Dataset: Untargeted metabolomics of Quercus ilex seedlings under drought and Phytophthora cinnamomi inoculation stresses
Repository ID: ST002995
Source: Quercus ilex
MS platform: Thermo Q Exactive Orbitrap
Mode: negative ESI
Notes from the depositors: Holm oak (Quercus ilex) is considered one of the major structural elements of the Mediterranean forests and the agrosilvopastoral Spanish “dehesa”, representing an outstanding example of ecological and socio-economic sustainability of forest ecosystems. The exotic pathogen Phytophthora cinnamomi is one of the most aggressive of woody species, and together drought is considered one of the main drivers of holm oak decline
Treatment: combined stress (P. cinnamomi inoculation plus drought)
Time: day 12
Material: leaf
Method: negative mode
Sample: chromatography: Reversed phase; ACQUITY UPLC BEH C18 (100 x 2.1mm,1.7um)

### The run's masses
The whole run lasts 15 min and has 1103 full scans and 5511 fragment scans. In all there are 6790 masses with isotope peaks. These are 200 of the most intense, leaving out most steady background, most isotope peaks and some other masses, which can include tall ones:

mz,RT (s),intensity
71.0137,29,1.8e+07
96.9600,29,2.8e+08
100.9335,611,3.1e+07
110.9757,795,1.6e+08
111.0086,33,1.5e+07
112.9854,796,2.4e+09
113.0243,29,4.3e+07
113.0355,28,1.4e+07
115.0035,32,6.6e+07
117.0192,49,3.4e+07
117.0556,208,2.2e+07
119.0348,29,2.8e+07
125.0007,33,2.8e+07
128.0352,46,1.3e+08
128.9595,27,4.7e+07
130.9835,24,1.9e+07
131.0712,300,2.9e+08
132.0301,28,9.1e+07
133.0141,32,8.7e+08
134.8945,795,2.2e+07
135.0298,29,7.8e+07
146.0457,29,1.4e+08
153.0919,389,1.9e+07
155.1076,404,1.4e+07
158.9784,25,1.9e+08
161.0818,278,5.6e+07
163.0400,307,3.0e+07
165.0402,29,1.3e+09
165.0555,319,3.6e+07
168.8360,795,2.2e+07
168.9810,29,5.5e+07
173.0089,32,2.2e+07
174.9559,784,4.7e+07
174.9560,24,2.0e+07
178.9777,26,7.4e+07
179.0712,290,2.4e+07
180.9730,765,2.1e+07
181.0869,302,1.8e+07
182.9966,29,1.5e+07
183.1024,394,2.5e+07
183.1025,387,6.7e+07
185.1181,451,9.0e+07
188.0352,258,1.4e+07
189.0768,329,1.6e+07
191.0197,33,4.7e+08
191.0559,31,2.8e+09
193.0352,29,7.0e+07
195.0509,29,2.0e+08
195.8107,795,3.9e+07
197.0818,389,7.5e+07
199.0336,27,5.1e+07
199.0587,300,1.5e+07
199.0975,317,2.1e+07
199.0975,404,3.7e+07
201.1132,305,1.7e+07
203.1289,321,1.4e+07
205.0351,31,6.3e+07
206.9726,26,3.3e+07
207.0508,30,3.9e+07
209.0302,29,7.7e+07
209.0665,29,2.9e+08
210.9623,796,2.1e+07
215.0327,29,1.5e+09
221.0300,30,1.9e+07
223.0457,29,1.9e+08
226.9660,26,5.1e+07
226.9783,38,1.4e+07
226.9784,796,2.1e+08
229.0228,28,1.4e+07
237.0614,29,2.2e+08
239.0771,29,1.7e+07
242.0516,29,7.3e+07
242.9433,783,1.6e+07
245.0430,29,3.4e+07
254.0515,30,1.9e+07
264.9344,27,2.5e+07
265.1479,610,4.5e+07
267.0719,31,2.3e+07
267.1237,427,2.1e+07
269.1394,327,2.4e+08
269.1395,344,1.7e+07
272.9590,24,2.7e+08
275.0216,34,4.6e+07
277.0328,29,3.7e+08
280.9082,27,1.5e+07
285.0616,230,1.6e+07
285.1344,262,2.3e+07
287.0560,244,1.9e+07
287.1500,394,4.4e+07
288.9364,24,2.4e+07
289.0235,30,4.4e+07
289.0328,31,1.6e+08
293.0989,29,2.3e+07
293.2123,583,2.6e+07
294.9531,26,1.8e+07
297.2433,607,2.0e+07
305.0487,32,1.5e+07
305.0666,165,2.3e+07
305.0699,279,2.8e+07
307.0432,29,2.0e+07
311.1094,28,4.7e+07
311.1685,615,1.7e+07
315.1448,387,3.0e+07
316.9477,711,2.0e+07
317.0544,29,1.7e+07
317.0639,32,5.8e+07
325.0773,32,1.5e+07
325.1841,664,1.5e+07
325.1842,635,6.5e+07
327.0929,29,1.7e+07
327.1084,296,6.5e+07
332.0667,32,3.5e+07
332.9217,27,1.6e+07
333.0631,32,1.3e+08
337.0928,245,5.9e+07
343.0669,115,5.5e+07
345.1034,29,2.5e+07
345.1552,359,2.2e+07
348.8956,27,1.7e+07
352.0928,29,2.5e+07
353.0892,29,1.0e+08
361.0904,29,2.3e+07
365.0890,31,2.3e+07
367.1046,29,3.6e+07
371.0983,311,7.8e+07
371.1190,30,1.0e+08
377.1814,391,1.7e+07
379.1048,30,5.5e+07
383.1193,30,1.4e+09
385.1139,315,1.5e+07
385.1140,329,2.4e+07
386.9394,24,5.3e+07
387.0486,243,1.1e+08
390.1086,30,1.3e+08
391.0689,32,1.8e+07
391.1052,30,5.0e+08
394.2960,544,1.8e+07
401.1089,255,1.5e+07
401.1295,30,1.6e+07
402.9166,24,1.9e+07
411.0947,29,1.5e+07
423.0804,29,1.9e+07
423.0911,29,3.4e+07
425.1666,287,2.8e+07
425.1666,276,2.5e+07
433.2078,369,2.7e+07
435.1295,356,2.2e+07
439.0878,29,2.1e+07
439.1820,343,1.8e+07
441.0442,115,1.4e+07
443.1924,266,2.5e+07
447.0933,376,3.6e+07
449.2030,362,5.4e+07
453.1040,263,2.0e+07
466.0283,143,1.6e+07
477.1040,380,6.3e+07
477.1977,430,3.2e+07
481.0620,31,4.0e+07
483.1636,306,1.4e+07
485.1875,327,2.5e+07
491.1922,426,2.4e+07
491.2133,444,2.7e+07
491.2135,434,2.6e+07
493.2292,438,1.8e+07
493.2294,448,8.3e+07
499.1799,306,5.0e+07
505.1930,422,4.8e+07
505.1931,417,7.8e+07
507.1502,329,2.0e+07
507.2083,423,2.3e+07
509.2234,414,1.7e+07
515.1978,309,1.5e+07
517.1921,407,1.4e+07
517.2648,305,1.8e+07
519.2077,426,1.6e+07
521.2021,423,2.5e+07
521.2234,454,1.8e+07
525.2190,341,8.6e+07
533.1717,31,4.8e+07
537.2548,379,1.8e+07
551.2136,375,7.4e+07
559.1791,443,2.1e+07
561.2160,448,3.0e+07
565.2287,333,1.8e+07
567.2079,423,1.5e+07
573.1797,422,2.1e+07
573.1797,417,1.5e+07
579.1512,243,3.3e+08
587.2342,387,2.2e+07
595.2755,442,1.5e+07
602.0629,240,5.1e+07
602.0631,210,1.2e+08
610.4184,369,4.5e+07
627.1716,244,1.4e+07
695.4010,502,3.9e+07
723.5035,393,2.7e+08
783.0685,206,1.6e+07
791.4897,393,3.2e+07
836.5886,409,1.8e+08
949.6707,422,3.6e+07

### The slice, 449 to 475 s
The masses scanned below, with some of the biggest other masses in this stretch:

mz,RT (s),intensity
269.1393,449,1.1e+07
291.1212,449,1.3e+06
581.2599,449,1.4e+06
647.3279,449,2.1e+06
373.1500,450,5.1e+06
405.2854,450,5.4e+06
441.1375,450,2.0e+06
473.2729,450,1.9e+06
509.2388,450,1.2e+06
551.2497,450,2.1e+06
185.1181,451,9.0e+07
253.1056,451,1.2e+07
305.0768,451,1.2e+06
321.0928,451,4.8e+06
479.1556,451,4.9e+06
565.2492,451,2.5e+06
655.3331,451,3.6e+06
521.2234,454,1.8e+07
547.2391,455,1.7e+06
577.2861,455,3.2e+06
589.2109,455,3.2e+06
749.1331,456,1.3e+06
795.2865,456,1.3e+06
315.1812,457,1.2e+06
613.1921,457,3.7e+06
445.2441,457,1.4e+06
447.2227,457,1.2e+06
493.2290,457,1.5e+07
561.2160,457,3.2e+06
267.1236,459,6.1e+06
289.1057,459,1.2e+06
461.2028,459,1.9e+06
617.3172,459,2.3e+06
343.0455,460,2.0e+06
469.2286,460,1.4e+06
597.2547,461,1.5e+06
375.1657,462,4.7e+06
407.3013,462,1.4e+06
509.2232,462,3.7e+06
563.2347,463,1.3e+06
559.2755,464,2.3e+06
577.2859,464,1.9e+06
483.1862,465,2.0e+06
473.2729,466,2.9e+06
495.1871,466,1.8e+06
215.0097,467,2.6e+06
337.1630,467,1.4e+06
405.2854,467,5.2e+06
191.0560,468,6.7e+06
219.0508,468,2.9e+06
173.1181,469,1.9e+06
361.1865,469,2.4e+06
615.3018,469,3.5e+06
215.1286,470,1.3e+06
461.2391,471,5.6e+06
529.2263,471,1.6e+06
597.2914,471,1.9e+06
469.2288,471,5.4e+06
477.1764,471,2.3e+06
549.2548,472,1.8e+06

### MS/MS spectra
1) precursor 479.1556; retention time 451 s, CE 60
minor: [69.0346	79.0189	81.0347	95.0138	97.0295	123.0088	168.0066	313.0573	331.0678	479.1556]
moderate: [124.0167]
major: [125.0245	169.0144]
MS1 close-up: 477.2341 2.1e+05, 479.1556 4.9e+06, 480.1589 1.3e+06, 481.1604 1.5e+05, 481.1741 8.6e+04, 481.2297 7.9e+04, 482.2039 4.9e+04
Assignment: Likely formula C23H28O11 ([M-H]-, ion C23H27O11-). Confidence 0.99.
Peak formulas, by exact mass:
  479.1556 = C23H27O11- precursor
  169.0144 = C7H5O5-
  125.0245 = C6H5O3-
  124.0167 = C6H4O3-•
  97.0295 = C5H5O2-
  81.0347 = C5H5O-
  69.0346 = C4H5O-

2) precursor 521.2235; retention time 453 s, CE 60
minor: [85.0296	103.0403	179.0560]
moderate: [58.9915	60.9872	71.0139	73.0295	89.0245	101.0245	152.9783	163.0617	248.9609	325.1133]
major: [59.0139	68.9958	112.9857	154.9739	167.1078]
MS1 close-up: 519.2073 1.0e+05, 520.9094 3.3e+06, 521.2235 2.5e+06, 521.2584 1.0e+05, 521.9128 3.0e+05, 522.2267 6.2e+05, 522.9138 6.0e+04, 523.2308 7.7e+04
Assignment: Likely formula C22H36O11 ([M+HCOO]-, ion C23H37O13-). Some main peaks are unassigned, so the spectrum may be mixed. The spectrum may be mixed.

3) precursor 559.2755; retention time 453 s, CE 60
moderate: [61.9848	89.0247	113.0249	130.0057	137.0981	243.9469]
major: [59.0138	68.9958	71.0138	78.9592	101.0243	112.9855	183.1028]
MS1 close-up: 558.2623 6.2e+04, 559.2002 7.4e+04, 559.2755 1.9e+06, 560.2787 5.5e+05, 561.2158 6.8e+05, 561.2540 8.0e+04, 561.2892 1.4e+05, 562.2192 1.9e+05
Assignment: Composition C27H43O12-; not identified further. Confidence 0.92.
Peak formulas, by exact mass:
  183.1028 = C10H15O3-
  137.0981 = C9H13O-
  113.0249 = C5H5O3-
  101.0243 = C4H5O3-
  89.0247 = C3H5O3-
  71.0138 = C3H3O2-
  59.0138 = C2H3O2-

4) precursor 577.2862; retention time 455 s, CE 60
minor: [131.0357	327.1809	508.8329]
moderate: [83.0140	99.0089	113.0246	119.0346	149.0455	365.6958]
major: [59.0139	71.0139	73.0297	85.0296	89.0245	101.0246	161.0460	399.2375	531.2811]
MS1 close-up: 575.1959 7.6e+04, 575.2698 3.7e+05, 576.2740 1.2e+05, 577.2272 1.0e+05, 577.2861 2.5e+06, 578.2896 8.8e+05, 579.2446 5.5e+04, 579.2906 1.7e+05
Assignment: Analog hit: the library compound | CC12CCC(C(OC3OC(COC4OCC(O)(CO)C4O)C(O)C(O)C3O)C1)C(C)(C)O2 | [M+HCOO]- | delta +68.0626 | +C5H8. Likely C26H44O11, observed as [M+HCOO]-.
Peak formulas, by exact mass:
  531.2811 = C26H43O11- (loss of CH2O2)
  161.0460 = C6H9O5-
  149.0455 = C5H9O5-
  131.0357 = C5H7O4-
  119.0346 = C4H7O4-
  113.0246 = C5H5O3-
  101.0246 = C4H5O3-
  99.0089 = C4H3O3-
  89.0245 = C3H5O3-
  85.0296 = C4H5O2-
  83.0140 = C4H3O2-
  73.0297 = C3H5O2-
  71.0139 = C3H3O2-
  59.0139 = C2H3O2-

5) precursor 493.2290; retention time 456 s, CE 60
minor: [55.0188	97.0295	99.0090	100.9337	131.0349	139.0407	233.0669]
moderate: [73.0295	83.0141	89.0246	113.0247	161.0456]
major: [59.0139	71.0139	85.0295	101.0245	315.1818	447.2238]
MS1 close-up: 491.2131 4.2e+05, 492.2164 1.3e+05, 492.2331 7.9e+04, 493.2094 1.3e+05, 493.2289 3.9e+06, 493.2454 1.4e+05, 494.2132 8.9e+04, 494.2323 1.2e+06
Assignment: Composition C22H37O12-; not identified further. Confidence 1.00.
Peak formulas, by exact mass:
  447.2238 = C21H35O10- (loss of CH2O2)
  315.1818 = C16H27O6- (loss of C6H10O6)
  233.0669 = C9H13O7-
  161.0456 = C6H9O5-
  139.0407 = C7H7O3-
  131.0349 = C5H7O4-
  113.0247 = C5H5O3-
  101.0245 = C4H5O3-
  99.0090 = C4H3O3-
  97.0295 = C5H5O2-
  89.0246 = C3H5O3-
  85.0295 = C4H5O2-
  83.0141 = C4H3O2-
  73.0295 = C3H5O2-
  71.0139 = C3H3O2-
  59.0139 = C2H3O2-
  55.0188 = C3H3O-

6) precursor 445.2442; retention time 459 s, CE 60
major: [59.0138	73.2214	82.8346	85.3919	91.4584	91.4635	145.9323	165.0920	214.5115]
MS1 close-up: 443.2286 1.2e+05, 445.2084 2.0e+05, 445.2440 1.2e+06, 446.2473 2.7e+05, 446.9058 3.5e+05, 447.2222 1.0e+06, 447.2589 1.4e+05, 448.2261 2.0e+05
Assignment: Best ion formula, uncertain: C22H37O9-. Some main peaks are unassigned, so the spectrum may be mixed.

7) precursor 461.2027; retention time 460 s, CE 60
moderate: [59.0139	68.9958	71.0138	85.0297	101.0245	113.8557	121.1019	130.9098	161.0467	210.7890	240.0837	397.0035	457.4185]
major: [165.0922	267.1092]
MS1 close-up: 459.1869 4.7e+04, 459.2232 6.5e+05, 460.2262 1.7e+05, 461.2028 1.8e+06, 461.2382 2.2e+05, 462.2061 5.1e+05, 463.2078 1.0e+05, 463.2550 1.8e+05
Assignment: Likely formula C20H32O9 ([M+HCOO]-, ion C21H33O11-). Confidence 0.95.
Peak formulas, by exact mass:
  267.1092 = C10H19O8- (loss of C11H14O3)
  165.0922 = C10H13O2-
  121.1019 = C9H13-
  101.0245 = C4H5O3-
  85.0297 = C4H5O2-
  71.0138 = C3H3O2-
  59.0139 = C2H3O2-

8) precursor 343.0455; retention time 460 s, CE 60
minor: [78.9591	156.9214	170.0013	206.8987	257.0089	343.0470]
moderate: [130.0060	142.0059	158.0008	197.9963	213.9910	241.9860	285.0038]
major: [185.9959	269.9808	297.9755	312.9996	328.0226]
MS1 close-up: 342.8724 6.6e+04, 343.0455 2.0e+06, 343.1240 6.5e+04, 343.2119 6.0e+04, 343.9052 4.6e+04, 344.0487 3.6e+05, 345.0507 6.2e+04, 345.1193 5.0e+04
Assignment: [M-H]- of C17H12O8; best candidate, uncertain: COc1cc2c(=O)oc3c(OC)c(O)cc4c(=O)oc(c1OC)c2c34. Confidence 0.56.
Possible structures for C17H12O8 [M-H]- (probability):
  COc1cc2c(=O)oc3c(OC)c(O)cc4c(=O)oc(c1OC)c2c34, p=0.56
  COc1cc2oc(=O)c3c(OC)c(O)cc4oc(=O)c(c1OC)c2c43, p=0.06
  COc1c(OC)c2oc(=O)c3cc(O)c(O)c4oc(=O)c(c1C)c2c43, p=0.05
  COc1cc2c(=O)oc3c(OC)c(OC)cc4c(=O)oc(c1O)c2c34, p=0.03
  not listed, p=0.30

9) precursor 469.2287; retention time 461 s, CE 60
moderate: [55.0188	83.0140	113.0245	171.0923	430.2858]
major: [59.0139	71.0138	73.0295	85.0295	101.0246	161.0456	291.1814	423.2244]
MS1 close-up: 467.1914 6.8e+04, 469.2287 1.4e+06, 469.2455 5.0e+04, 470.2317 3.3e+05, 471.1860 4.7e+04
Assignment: Formula C19H36O10, ion [M+HCOO]-. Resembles 2-octoxy-6-[[(2S,3R,4S,5R)-3,4,5-trihydroxyoxan-2-yl]oxymethyl]oxane-3,4,5-triol (CCCCCCCCOC1OC(COC2OCC(O)C(O)C2O)C(O)C(O)C1O) but not peak for peak; possibly an isomer.
Peak formulas, by exact mass:
  423.2244 = C19H35O10- (loss of CH2O2)
  291.1814 = C14H27O6- (loss of C6H10O6)
  161.0456 = C6H9O5-
  113.0245 = C5H5O3-
  101.0246 = C4H5O3-
  85.0295 = C4H5O2-
  83.0140 = C4H3O2-
  73.0295 = C3H5O2-
  71.0138 = C3H3O2-
  59.0139 = C2H3O2-
  55.0188 = C3H3O-

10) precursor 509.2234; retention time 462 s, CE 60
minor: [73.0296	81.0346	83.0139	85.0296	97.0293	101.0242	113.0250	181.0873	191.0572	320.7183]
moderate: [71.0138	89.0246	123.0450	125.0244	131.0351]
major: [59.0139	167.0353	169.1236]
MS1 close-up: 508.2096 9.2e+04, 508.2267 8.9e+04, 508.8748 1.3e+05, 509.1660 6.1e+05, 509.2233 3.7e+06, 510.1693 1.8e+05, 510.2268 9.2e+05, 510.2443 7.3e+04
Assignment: Composition C22H37O13-; not identified further. Confidence 0.99.
Peak formulas, by exact mass:
  191.0572 = C7H11O6-
  181.0873 = C10H13O3-
  169.1236 = C10H17O2-
  167.0353 = C8H7O4-
  131.0351 = C5H7O4-
  125.0244 = C6H5O3-
  123.0450 = C7H7O2-
  113.0250 = C5H5O3-
  101.0242 = C4H5O3-
  97.0293 = C5H5O2-
  89.0246 = C3H5O3-
  85.0296 = C4H5O2-
  83.0139 = C4H3O2-
  81.0346 = C5H5O-
  73.0296 = C3H5O2-
  71.0138 = C3H3O2-
  59.0139 = C2H3O2-

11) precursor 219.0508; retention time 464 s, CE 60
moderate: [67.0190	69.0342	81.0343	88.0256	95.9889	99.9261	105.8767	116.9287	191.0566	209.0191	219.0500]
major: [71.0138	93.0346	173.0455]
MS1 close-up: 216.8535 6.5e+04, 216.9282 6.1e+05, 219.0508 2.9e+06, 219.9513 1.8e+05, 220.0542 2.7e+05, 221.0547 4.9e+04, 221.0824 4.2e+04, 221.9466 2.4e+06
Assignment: Composition C8H11O7-; not identified further. Confidence 1.00. Likely class: Organooxygen compounds.
Peak formulas, by exact mass:
  219.0500 = C8H11O7- precursor
  191.0566 = C7H11O6- (loss of CO)
  173.0455 = C7H9O5- (loss of CH2O2)
  93.0346 = C6H5O- (loss of C2H6O6)
  81.0343 = C5H5O- (loss of C3H6O6)
  71.0138 = C3H3O2- (loss of C5H8O5)
  69.0342 = C4H5O- (loss of C4H6O6)
  67.0190 = C4H3O- (loss of C4H8O6)

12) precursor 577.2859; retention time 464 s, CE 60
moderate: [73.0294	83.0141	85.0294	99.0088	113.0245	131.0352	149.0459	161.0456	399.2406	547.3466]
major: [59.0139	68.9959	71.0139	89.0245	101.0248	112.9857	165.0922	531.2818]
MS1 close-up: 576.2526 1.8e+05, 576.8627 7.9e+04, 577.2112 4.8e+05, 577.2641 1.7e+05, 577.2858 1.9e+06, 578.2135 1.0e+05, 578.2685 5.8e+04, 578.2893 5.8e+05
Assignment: Composition C27H45O13-; not identified further. Confidence 0.99.
Peak formulas, by exact mass:
  531.2818 = C26H43O11- (loss of CH2O2)
  165.0922 = C10H13O2-
  161.0456 = C6H9O5-
  149.0459 = C5H9O5-
  131.0352 = C5H7O4-
  113.0245 = C5H5O3-
  101.0248 = C4H5O3-
  99.0088 = C4H3O3-
  89.0245 = C3H5O3-
  85.0294 = C4H5O2-
  83.0141 = C4H3O2-
  73.0294 = C3H5O2-
  71.0139 = C3H3O2-
  59.0139 = C2H3O2-

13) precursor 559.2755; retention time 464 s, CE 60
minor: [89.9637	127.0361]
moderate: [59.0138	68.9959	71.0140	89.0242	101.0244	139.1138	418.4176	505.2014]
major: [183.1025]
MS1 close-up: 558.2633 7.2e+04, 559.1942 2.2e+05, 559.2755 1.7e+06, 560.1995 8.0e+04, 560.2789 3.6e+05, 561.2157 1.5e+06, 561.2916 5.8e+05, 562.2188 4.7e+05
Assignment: Composition C27H43O12-; not identified further. Confidence 0.92.
Peak formulas, by exact mass:
  183.1025 = C10H15O3-
  139.1138 = C9H15O-
  101.0244 = C4H5O3-
  89.0242 = C3H5O3-
  71.0140 = C3H3O2-
  59.0138 = C2H3O2-

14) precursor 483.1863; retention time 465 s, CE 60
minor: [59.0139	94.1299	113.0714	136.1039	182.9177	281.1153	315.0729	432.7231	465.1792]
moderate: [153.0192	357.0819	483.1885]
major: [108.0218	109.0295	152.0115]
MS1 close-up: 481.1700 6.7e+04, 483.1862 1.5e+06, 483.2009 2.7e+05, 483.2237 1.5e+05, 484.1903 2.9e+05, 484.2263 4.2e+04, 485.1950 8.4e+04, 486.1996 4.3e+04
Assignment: Likely formula C23H32O11 ([M-H]-, ion C23H31O11-). Confidence 0.95.
Peak formulas, by exact mass:
  483.1885 = C23H31O11- precursor
  315.0729 = C13H15O9- (loss of C10H16O2)
  153.0192 = C7H5O4-
  152.0115 = C7H4O4-•
  109.0295 = C6H5O2-
  108.0218 = C6H4O2-•
  59.0139 = C2H3O2-

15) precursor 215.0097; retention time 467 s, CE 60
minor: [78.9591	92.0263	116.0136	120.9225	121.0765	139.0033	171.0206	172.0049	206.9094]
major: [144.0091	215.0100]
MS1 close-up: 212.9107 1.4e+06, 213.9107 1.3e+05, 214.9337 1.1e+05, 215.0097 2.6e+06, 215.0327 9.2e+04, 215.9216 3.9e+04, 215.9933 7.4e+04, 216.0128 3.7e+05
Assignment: Likely formula C10H4N2O4 ([M-H]-, ion C10H3N2O4-). Confidence 0.99.
Possible structures for C10H4N2O4 [M-H]- (probability):
  pyrrolo[3,4-f]isoindole-1,3,5,7-tetrone, O=c1[nH]c(=O)c2cc3c(=O)[nH]c(=O)c3cc12, p=0.49
  pyrrolo[3,4-e]isoindole-1,3,6,8-tetrone, O=c1[nH]c(=O)c2c1ccc1c(=O)[nH]c(=O)c12, p=0.11
  3,5-diiminofuro[3,4-f][2]benzofuran-1,7-dione, N=c1oc(=O)c2cc3c(=O)oc(=N)c3cc12, p=0.04
  not listed, p=0.36

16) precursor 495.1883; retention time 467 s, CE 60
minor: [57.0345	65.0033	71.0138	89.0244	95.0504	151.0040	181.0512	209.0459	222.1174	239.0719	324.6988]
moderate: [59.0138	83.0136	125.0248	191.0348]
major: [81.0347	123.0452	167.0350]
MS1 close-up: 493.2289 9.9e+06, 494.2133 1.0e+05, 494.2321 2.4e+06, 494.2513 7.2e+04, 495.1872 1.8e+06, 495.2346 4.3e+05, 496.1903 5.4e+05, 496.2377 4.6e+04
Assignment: Composition C24H31O11-; not identified further. Confidence 0.99.
Peak formulas, by exact mass:
  209.0459 = C10H9O5-
  191.0348 = C10H7O4-
  181.0512 = C9H9O4-
  167.0350 = C8H7O4-
  125.0248 = C6H5O3-
  123.0452 = C7H7O2-
  95.0504 = C6H7O-
  89.0244 = C3H5O3-
  83.0136 = C4H3O2-
  81.0347 = C5H5O-
  71.0138 = C3H3O2-
  59.0138 = C2H3O2-

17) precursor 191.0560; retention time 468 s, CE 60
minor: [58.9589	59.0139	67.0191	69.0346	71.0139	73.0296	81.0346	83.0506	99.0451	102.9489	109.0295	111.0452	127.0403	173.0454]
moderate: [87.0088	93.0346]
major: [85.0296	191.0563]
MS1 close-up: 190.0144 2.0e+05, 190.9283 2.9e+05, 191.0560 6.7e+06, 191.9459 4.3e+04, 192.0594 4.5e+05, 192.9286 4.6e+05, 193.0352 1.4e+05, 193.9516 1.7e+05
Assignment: C7H12O6, seen as [M-H]-. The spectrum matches Quinic acid, O=C(O)C1(O)CC(O)C(O)C(O)C1 (MSI level 2).
Peak formulas, by exact mass:
  191.0563 = C7H11O6- precursor
  173.0454 = C7H9O5- (loss of H2O)
  127.0403 = C6H7O3- (loss of CH2O2 + H2O)
  111.0452 = C6H7O2- (loss of CH4O4)
  109.0295 = C6H5O2-
  99.0451 = C5H7O2- (loss of C2H4O4)
  93.0346 = C6H5O-
  87.0088 = C3H3O3- (loss of C4H8O3)
  85.0296 = C4H5O2- (loss of C3H6O4)
  83.0506 = C5H7O- (loss of C2H4O5)
  81.0346 = C5H5O- (loss of C2H6O5)
  73.0296 = C3H5O2- (loss of C4H6O4)
  71.0139 = C3H3O2- (loss of C4H8O4)
  69.0346 = C4H5O- (loss of C3H6O5)
  67.0191 = C4H3O- (loss of C3H8O5)
  59.0139 = C2H3O2- acetate or sugar cross-ring ion

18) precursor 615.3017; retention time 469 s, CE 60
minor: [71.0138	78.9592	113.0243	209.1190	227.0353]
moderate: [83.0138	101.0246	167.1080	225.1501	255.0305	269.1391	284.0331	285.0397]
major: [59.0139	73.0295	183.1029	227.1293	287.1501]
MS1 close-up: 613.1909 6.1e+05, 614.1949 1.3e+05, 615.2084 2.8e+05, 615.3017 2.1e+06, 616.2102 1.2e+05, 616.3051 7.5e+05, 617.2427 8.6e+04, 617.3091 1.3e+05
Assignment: Best ion formula, uncertain: C30H47O13-. Confidence 0.78.
Peak formulas, by exact mass:
  287.1501 = C14H23O6-
  285.0397 = C15H9O6-
  284.0331 = C15H8O6-•
  269.1391 = C14H21O5-
  227.1293 = C12H19O4-
  227.0353 = C13H7O4-
  225.1501 = C13H21O3-
  209.1190 = C12H17O3-
  183.1029 = C10H15O3-
  167.1080 = C10H15O2-
  113.0243 = C5H5O3-
  101.0246 = C4H5O3-
  83.0138 = C4H3O2-
  73.0295 = C3H5O2-
  71.0138 = C3H3O2-
  59.0139 = C2H3O2-

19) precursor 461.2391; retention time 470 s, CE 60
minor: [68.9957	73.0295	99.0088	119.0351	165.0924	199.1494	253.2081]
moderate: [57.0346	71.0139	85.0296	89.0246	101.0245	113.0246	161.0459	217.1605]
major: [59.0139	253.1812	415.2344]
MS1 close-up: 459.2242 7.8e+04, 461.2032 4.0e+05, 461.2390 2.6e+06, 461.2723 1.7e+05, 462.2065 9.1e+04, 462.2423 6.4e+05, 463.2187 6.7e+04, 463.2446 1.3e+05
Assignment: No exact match. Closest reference: icariside B5, CC1=CC(=O)CC(C)(C)C1(O)CCC(C)OC1OC(CO)C(O)C(O)C1O ([M+HCOO]- 433.2079), shifted by +28.0313 (+C2H4). Ion C22H37O10-, neutral C21H36O8. The formula is firmer than the structure.
Peak formulas, by exact mass:
  415.2344 = C21H35O8- (loss of CH2O2)
  253.1812 = C15H25O3-
  161.0459 = C6H9O5-
  119.0351 = C4H7O4-
  113.0246 = C5H5O3-
  101.0245 = C4H5O3-
  99.0088 = C4H3O3-
  89.0246 = C3H5O3-
  85.0296 = C4H5O2-
  73.0295 = C3H5O2-
  71.0139 = C3H3O2-
  59.0139 = C2H3O2-
  57.0346 = C3H5O-

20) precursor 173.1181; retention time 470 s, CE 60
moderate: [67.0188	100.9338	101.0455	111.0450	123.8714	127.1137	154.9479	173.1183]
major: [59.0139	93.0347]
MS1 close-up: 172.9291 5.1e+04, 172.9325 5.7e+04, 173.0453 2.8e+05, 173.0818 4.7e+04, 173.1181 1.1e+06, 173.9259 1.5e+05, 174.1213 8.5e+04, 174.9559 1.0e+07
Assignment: Composition C9H17O3-; not identified further. Confidence 0.99.
Peak formulas, by exact mass:
  173.1183 = C9H17O3- precursor
  127.1137 = C8H15O- (loss of CH2O2)
  111.0450 = C6H7O2-
  93.0347 = C6H5O-
  67.0188 = C4H3O-
  59.0139 = C2H3O2- (loss of C7H14O)

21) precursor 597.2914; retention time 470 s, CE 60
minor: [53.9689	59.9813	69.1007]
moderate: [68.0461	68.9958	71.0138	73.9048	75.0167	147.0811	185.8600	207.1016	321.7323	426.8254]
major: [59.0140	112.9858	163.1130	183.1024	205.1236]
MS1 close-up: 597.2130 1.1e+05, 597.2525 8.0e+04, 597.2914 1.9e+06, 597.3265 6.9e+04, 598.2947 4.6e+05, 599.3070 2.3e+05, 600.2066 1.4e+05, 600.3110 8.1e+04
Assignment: Best ion formula, uncertain: C30H45O12-. Another ion of the same compound would help confirm this. Confidence 0.72.
Peak formulas, by exact mass:
  205.1236 = C13H17O2-
  183.1024 = C10H15O3-
  163.1130 = C11H15O-
  147.0811 = C10H11O-
  71.0138 = C3H3O2-
  59.0140 = C2H3O2-

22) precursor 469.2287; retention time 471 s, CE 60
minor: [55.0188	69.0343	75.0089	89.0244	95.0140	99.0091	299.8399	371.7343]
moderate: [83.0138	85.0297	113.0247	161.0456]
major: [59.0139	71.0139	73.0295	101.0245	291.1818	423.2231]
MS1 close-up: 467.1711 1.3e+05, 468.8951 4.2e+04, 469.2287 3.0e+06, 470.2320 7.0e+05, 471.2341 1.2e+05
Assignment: 2-octoxy-6-[[(2S,3R,4S,5R)-3,4,5-trihydroxyoxan-2-yl]oxymethyl]oxane-3,4,5-triol, C19H36O10, [M+HCOO]-, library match (level 2). SMILES CCCCCCCCOC1OC(COC2OCC(O)C(O)C2O)C(O)C(O)C1O Isomers are not excluded.
Peak formulas, by exact mass:
  423.2231 = C19H35O10- (loss of CH2O2)
  291.1818 = C14H27O6- (loss of C6H10O6)
  161.0456 = C6H9O5-
  113.0247 = C5H5O3-
  101.0245 = C4H5O3-
  99.0091 = C4H3O3-
  95.0140 = C5H3O2-
  89.0244 = C3H5O3-
  85.0297 = C4H5O2-
  83.0138 = C4H3O2-
  73.0295 = C3H5O2-
  71.0139 = C3H3O2-
  69.0343 = C4H5O-
  59.0139 = C2H3O2-
  55.0188 = C3H3O-

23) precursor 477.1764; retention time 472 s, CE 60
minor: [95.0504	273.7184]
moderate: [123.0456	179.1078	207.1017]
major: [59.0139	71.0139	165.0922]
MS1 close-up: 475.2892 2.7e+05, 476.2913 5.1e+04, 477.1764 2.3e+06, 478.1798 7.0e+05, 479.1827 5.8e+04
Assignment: Best ion formula, uncertain: C24H29O10-. Confidence 0.78.
Peak formulas, by exact mass:
  179.1078 = C11H15O2-
  165.0922 = C10H13O2-
  123.0456 = C7H7O2-
  95.0504 = C6H7O-
  71.0139 = C3H3O2-
  59.0139 = C2H3O2-

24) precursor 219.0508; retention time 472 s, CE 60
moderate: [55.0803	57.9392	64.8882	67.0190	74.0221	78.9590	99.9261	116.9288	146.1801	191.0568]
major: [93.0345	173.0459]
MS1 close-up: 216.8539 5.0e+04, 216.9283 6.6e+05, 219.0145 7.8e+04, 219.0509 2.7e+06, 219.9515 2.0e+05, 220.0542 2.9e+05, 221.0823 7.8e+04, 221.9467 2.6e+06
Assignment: Composition C8H11O7-; not identified further. Confidence 0.99.
Peak formulas, by exact mass:
  191.0568 = C7H11O6- (loss of CO)
  173.0459 = C7H9O5- (loss of CH2O2)
  93.0345 = C6H5O- (loss of C2H6O6)
  67.0190 = C4H3O- (loss of C4H8O6)

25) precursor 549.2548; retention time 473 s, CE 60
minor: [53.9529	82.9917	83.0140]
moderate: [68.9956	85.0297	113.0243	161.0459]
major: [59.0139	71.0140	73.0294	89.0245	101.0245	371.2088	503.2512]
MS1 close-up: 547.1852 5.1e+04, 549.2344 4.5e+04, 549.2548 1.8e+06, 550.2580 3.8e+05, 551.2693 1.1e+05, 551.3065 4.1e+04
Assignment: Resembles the [M+HCOO]- spectrum of Linalyl beta-vicianoside (C=CC(C)(CCC=C(C)C)OC1OC(COC2OCC(O)C(O)C2O)C(O)C(O)C1O, m/z 493.2291); the precursor differs by +C3H4O. Likely C24H40O11, observed as [M+HCOO]-. Treat the relationship as a lead only.
Peak formulas, by exact mass:
  503.2512 = C24H39O11- (loss of CH2O2)
  371.2088 = C19H31O7- (loss of C6H10O6)
  161.0459 = C6H9O5-
  113.0243 = C5H5O3-
  101.0245 = C4H5O3-
  89.0245 = C3H5O3-
  85.0297 = C4H5O2-
  83.0140 = C4H3O2-
  73.0294 = C3H5O2-
  71.0140 = C3H3O2-
  59.0139 = C2H3O2-

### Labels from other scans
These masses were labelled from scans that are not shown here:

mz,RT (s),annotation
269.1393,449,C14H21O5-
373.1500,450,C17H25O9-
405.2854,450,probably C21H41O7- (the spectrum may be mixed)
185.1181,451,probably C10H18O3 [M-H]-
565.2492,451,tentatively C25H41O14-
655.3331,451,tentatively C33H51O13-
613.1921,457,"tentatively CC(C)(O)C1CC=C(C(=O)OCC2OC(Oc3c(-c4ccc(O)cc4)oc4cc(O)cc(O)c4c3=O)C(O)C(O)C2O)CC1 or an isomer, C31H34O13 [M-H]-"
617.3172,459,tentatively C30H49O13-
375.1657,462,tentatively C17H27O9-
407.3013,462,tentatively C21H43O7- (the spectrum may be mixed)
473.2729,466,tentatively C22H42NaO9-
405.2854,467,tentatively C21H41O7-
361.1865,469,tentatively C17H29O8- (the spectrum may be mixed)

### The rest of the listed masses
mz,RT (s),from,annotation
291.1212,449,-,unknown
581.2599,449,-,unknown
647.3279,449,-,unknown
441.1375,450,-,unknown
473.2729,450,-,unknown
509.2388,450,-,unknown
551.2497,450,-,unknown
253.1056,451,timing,probably [M-H+HCOONa]- of the molecule that gives 185.1181 (C10H18O3)
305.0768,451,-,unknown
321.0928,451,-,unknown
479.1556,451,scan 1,probably C23H28O11 [M-H]-
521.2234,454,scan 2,probably C22H36O11 [M+HCOO]- (the spectrum may be mixed)
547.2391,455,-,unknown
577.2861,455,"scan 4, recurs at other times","probably C26H44O11 [M+HCOO]- (perhaps background, or a peak's tail)"
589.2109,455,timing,probably [M+HCOO+HCOONa]- of the molecule that gives 521.2234 (C22H36O11)
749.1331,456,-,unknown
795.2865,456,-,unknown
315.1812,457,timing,probably an in-source fragment of the molecule that gives 493.2290 (C21H36O10)
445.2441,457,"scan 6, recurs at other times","tentatively C22H37O9- (the spectrum may be mixed) (perhaps background, or a peak's tail)"
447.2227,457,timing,probably [M-H]- of the molecule that gives 493.2290 (C21H36O10)
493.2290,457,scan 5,"C22H37O12-, which with 447.2227, 561.2160 and 315.1812 fits [M+HCOO]- of C21H36O10"
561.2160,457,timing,probably [M+HCOO+HCOONa]- of the molecule that gives 493.2290 (C21H36O10)
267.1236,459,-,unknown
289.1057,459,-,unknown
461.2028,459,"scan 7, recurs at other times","probably C20H32O9 [M+HCOO]- (perhaps background, or a peak's tail)"
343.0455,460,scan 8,"tentatively COc1cc2c(=O)oc3c(OC)c(O)cc4c(=O)oc(c1OC)c2c34, C17H12O8 [M-H]-"
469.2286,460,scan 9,"tentatively 2-octoxy-6-[[(2S,3R,4S,5R)-3,4,5-trihydroxyoxan-2-yl]oxymethyl]oxane-3,4,5-triol or an isomer, C19H36O10 [M+HCOO]-"
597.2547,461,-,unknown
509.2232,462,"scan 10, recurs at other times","C22H37O13- (perhaps background, or a peak's tail)"
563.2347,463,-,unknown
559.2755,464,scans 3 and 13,C27H43O12-
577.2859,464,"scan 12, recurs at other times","C27H45O13- (perhaps background, or a peak's tail)"
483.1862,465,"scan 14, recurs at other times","probably C23H32O11 [M-H]- (perhaps background, or a peak's tail)"
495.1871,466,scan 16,C24H31O11-
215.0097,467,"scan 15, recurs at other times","probably C10H4N2O4 [M-H]- (perhaps background, or a peak's tail)"
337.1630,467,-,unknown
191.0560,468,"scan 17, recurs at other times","putatively Quinic acid, C7H12O6 [M-H]- (perhaps background, or a peak's tail)"
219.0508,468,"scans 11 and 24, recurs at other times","C8H11O7- (perhaps background, or a peak's tail)"
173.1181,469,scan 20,C9H17O3-
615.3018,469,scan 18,tentatively C30H47O13-
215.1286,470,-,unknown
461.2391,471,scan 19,probably C21H36O8 [M+HCOO]-
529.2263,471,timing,probably [M+HCOO+HCOONa]- of the molecule that gives 461.2391 (C21H36O8)
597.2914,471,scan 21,tentatively C30H45O12-
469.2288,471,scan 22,"putatively 2-octoxy-6-[[(2S,3R,4S,5R)-3,4,5-trihydroxyoxan-2-yl]oxymethyl]oxane-3,4,5-triol or an isomer, C19H36O10 [M+HCOO]-"
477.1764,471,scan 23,tentatively C24H29O10-
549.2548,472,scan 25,probably C24H40O11 [M+HCOO]-

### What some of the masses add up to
- At 451 s, 2 masses probably come from one molecule, C10H18O3: 185.1181 [M-H]- and 253.1056 [M-H+HCOONa]-.
- At 454 s, 2 masses probably come from one molecule, C22H36O11: 521.2234 [M+HCOO]- and 589.2109 [M+HCOO+HCOONa]-.
- At 457 s, 4 masses probably come from one molecule, C21H36O10: 493.2290 [M+HCOO]-, 447.2227 [M-H]-, 561.2160 [M+HCOO+HCOONa]- and 315.1812 fragment.
- At 471 s, 2 masses probably come from one molecule, C21H36O8: 461.2391 [M+HCOO]- and 529.2263 [M+HCOO+HCOONa]-.